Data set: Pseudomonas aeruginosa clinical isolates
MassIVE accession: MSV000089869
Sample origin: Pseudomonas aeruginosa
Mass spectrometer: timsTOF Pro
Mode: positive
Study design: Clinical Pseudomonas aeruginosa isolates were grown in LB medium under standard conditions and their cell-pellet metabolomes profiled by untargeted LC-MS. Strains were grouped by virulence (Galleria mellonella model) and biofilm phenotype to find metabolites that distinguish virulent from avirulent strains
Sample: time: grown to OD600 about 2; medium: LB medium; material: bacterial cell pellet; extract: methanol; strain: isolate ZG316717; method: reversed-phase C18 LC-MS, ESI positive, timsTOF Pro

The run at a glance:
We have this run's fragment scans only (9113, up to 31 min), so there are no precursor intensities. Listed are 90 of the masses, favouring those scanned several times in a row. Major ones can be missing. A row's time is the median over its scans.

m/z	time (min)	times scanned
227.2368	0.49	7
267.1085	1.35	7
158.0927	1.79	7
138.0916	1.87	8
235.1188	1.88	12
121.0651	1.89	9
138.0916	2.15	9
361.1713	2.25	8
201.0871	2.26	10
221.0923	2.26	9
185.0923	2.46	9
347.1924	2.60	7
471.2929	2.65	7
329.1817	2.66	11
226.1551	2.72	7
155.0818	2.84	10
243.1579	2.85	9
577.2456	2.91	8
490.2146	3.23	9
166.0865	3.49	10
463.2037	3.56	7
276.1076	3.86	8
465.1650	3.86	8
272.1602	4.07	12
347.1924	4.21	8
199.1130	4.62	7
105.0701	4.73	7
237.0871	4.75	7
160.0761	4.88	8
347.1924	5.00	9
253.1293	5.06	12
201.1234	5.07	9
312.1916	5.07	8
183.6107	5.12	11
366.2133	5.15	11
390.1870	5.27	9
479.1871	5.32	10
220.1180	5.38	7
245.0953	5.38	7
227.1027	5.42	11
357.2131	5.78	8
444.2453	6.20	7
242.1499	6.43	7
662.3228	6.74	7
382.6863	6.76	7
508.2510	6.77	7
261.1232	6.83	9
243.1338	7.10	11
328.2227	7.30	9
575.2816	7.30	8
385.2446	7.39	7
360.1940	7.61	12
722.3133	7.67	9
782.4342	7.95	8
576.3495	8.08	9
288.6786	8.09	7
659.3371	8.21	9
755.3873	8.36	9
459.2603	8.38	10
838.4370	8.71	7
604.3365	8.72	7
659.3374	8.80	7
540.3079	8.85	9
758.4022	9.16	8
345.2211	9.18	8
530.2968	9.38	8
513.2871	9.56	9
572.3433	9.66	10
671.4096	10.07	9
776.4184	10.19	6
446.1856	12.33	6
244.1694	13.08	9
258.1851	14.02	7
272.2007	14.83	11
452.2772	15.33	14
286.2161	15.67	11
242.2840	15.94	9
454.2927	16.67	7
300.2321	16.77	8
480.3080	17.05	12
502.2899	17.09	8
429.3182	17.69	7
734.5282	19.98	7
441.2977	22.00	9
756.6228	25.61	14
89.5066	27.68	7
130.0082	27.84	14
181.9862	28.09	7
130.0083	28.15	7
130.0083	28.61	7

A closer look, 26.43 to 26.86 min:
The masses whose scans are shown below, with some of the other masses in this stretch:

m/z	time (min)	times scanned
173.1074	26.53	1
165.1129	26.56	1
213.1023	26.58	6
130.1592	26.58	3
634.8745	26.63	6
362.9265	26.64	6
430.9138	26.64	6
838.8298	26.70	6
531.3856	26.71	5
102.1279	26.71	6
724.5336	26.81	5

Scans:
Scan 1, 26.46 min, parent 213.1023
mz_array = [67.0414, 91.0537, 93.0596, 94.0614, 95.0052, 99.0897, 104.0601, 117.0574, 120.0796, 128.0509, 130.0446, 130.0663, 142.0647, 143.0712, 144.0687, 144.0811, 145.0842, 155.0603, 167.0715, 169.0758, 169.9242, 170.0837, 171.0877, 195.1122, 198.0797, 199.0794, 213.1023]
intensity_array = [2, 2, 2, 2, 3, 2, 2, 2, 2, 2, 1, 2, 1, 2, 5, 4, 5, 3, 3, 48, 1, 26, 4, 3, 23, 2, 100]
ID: [M+H]+ of C13H12N2O. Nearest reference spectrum Harmine, COc1ccc2c(c1)[nH]c1c(C)nccc12; the fit is partial, so an isomer is as likely.
Peak formulas, by exact mass: 213.1023 C13H13N2O+ precursor; 198.0797 C12H10N2O+•; 170.0837 C11H10N2+•; 169.0758 C11H9N2+; 155.0603 C10H7N2+; 144.0811 C10H10N+; 142.0647 C10H8N+

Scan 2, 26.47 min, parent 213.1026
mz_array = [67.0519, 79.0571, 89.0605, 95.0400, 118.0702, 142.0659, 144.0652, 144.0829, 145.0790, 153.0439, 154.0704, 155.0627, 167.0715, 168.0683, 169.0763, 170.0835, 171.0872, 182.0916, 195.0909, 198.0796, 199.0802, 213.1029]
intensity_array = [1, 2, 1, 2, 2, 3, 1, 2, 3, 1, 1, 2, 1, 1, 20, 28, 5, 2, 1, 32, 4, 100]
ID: Harmine, C13H12N2O, [M+H]+, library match (level 2). SMILES COc1ccc2c(c1)[nH]c1c(C)nccc12.
Peak formulas, by exact mass: 213.1029 C13H13N2O+ precursor; 198.0796 C12H10N2O+•; 170.0835 C11H10N2+•; 169.0763 C11H9N2+; 142.0659 C10H8N+

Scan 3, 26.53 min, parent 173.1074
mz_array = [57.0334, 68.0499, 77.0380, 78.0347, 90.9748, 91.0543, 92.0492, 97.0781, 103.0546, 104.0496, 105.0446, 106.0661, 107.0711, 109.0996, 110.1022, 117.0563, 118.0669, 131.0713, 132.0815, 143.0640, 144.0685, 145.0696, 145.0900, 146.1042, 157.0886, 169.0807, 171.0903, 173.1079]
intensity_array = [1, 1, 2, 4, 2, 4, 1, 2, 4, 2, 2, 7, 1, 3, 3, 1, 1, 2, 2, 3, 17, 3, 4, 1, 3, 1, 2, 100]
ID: Ion formula C11H13N2+; adduct and structure open.
Peak formulas, by exact mass: 173.1079 C11H13N2+ precursor; 157.0886 C11H11N+•; 144.0685 C9H8N2+•; 132.0815 C9H10N+; 106.0661 C7H8N+; 105.0446 C6H5N2+; 104.0496 C7H6N+; 103.0546 C8H7+; 92.0492 C6H6N+; 91.0543 C7H7+; 78.0347 C5H4N+; 77.0380 C6H5+; 68.0499 C4H6N+

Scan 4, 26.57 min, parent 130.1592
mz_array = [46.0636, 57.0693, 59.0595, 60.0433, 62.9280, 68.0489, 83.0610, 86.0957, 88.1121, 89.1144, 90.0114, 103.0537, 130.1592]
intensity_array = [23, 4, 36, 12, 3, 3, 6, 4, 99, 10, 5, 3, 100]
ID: Ion formula C8H20N+; adduct and structure open.
Peak formulas, by exact mass: 130.1592 C8H20N+ precursor; 88.1121 C5H14N+; 86.0957 C5H12N+; 57.0693 C4H9+

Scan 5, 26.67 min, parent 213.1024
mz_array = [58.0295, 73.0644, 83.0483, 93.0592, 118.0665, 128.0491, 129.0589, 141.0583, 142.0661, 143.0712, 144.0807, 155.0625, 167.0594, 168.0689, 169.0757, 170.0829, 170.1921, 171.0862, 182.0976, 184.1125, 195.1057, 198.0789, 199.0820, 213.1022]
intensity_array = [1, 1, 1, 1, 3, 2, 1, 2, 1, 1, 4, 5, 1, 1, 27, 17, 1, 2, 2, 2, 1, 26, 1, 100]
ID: Ion C13H13N2O+, likely [M+H]+ of C13H12N2O; structure open. A better scan would help confirm this.
Chance of each structure for C13H12N2O [M+H]+: Harmine, COc1ccc2c(c1)[nH]c1c(C)nccc12 39%; 6-Methoxyharman, COc1ccc2[nH]c3c(C)nccc3c2c1 9%; none of these 52%
Peak formulas, by exact mass: 213.1022 C13H13N2O+ precursor; 198.0789 C12H10N2O+•; 169.0757 C11H9N2+; 144.0807 C10H10N+; 128.0491 C9H6N+; 83.0483 C5H7O+; 58.0295 C2H4NO+

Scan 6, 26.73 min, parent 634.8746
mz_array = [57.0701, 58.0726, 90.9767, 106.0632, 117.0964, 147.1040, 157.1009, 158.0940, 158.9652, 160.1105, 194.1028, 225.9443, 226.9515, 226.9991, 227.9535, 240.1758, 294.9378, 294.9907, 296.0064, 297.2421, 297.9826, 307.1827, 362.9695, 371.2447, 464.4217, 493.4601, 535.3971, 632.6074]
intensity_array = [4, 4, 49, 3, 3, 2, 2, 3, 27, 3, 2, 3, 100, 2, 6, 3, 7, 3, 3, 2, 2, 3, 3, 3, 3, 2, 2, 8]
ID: Likely salt cluster ion.

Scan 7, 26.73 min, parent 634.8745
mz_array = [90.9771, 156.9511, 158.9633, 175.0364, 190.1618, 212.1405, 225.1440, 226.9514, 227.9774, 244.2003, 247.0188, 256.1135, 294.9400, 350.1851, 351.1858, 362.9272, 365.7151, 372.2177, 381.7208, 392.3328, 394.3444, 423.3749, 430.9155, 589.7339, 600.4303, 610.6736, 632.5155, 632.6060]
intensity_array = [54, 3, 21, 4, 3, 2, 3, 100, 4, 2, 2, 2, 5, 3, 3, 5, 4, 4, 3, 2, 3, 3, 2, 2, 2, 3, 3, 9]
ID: Likely salt cluster ion.

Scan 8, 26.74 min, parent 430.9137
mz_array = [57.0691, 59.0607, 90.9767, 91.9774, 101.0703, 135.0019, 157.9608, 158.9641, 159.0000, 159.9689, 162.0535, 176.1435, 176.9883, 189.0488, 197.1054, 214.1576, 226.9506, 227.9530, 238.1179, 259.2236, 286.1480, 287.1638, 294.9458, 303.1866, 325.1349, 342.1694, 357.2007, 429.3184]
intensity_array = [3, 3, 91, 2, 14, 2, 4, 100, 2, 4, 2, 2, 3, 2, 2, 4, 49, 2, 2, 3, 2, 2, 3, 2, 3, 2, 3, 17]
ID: Likely salt cluster ion.

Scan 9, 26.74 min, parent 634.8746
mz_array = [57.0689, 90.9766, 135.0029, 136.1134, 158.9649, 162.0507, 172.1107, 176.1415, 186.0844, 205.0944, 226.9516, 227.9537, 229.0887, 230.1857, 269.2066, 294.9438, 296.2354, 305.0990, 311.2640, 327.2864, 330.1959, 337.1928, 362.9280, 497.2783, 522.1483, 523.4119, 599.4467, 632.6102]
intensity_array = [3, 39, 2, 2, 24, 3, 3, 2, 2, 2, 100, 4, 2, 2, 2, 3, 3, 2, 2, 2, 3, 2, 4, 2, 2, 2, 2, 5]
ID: Likely salt cluster ion.

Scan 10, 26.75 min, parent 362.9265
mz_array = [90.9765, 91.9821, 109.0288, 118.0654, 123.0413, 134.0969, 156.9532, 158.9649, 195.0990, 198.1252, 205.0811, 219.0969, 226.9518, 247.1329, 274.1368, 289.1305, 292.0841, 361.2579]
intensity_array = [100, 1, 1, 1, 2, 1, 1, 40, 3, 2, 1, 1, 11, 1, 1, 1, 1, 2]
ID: Likely salt cluster ion.

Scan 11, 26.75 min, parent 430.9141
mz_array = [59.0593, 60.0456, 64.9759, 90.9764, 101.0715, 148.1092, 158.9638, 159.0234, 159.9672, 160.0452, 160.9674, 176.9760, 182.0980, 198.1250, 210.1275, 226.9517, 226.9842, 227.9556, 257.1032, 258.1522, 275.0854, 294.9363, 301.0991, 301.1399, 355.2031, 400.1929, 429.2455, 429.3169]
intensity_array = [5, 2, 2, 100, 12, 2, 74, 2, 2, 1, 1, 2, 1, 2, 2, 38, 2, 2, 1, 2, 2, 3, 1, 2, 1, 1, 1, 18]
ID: Likely salt cluster ion.

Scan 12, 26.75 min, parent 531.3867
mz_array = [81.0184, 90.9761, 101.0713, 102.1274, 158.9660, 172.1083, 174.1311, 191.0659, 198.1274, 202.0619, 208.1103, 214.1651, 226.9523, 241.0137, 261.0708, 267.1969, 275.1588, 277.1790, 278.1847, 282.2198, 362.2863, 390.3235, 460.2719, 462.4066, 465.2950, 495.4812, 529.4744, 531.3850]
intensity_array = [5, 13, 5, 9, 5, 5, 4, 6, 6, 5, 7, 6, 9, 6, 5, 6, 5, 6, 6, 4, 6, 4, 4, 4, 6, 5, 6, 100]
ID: Fragments with one fitting formula: 102.1274 C6H16N+, 101.0713 C4H9N2O+.

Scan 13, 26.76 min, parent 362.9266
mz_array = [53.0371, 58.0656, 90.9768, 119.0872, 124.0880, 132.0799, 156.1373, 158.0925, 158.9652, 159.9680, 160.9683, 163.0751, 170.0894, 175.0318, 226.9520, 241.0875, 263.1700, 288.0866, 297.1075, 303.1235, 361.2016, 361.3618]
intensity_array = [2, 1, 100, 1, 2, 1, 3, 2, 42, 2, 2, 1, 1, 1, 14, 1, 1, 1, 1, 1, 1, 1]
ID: Likely salt cluster ion.

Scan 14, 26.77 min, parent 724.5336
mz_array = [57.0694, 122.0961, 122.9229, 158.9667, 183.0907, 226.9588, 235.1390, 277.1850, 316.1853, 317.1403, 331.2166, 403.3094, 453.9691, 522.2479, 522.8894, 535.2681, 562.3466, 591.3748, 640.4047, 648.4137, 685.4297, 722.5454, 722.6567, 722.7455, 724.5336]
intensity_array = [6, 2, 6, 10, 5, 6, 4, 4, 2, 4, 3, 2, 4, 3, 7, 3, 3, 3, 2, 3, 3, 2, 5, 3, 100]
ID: Fragments with one fitting formula: 122.0961 C8H12N+, 57.0694 C4H9+.

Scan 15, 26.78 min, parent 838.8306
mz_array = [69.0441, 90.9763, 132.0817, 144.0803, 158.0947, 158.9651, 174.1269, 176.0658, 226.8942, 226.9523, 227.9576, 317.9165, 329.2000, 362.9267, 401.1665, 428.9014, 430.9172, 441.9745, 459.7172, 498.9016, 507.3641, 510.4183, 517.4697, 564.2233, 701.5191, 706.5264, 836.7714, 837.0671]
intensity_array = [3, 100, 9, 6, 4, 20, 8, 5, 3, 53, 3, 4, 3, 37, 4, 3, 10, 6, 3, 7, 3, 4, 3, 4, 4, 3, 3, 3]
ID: Fragments with one fitting formula: 174.1269 C12H16N+, 144.0803 C10H10N+, 132.0817 C9H10N+.

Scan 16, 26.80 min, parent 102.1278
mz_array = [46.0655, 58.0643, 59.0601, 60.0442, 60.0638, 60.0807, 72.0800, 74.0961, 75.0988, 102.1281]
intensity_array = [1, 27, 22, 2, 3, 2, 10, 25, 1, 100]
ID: [M+H]+ of C6H15N, probably Triethylamine, CCN(CC)CC.
Chance of each structure for C6H15N [M+H]+: Triethylamine, CCN(CC)CC 74%; none of these 26%
Peak formulas, by exact mass: 102.1281 C6H16N+ precursor; 74.0961 C4H12N+; 72.0800 C4H10N+; 60.0807 C3H10N+; 58.0643 C3H8N+

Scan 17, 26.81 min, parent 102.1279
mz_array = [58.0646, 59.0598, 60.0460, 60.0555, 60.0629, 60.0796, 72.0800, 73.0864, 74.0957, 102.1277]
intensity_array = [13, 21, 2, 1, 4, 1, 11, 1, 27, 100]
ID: [M+H]+ of C6H15N, probably Triethylamine, CCN(CC)CC. Class: Organonitrogen compounds.
Chance of each structure for C6H15N [M+H]+: Triethylamine, CCN(CC)CC 72%; none of these 28%
Peak formulas, by exact mass: 102.1277 C6H16N+ precursor; 74.0957 C4H12N+; 72.0800 C4H10N+; 58.0646 C3H8N+

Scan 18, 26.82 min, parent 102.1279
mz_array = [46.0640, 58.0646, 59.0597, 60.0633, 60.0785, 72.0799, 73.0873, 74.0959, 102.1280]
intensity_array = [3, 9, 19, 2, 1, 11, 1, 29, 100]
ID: [M+H]+ of C6H15N, probably Triethylamine, CCN(CC)CC.
Chance of each structure for C6H15N [M+H]+: Triethylamine, CCN(CC)CC 73%; none of these 27%
Peak formulas, by exact mass: 102.1280 C6H16N+ precursor; 74.0959 C4H12N+; 72.0799 C4H10N+; 58.0646 C3H8N+

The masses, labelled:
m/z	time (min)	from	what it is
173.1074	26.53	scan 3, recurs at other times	C11H13N2+ (perhaps background, or a peak's tail)
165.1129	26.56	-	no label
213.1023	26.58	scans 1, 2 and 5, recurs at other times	putatively Harmine, C13H12N2O [M+H]+ (perhaps background, or a peak's tail)
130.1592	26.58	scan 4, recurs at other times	C8H20N+ (perhaps background, or a peak's tail)
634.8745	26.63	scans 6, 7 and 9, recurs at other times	probably a salt cluster ion (perhaps background, or a peak's tail)
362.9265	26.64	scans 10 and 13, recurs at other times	probably a salt cluster ion (perhaps background, or a peak's tail)
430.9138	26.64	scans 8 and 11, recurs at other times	probably a salt cluster ion (perhaps background, or a peak's tail)
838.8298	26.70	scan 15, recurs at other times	no label (perhaps background, or a peak's tail)
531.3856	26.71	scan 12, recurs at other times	no label (perhaps background, or a peak's tail)
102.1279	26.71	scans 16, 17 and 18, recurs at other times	likely Triethylamine, C6H15N [M+H]+, usually a lab contaminant (perhaps background, or a peak's tail)
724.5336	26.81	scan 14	no label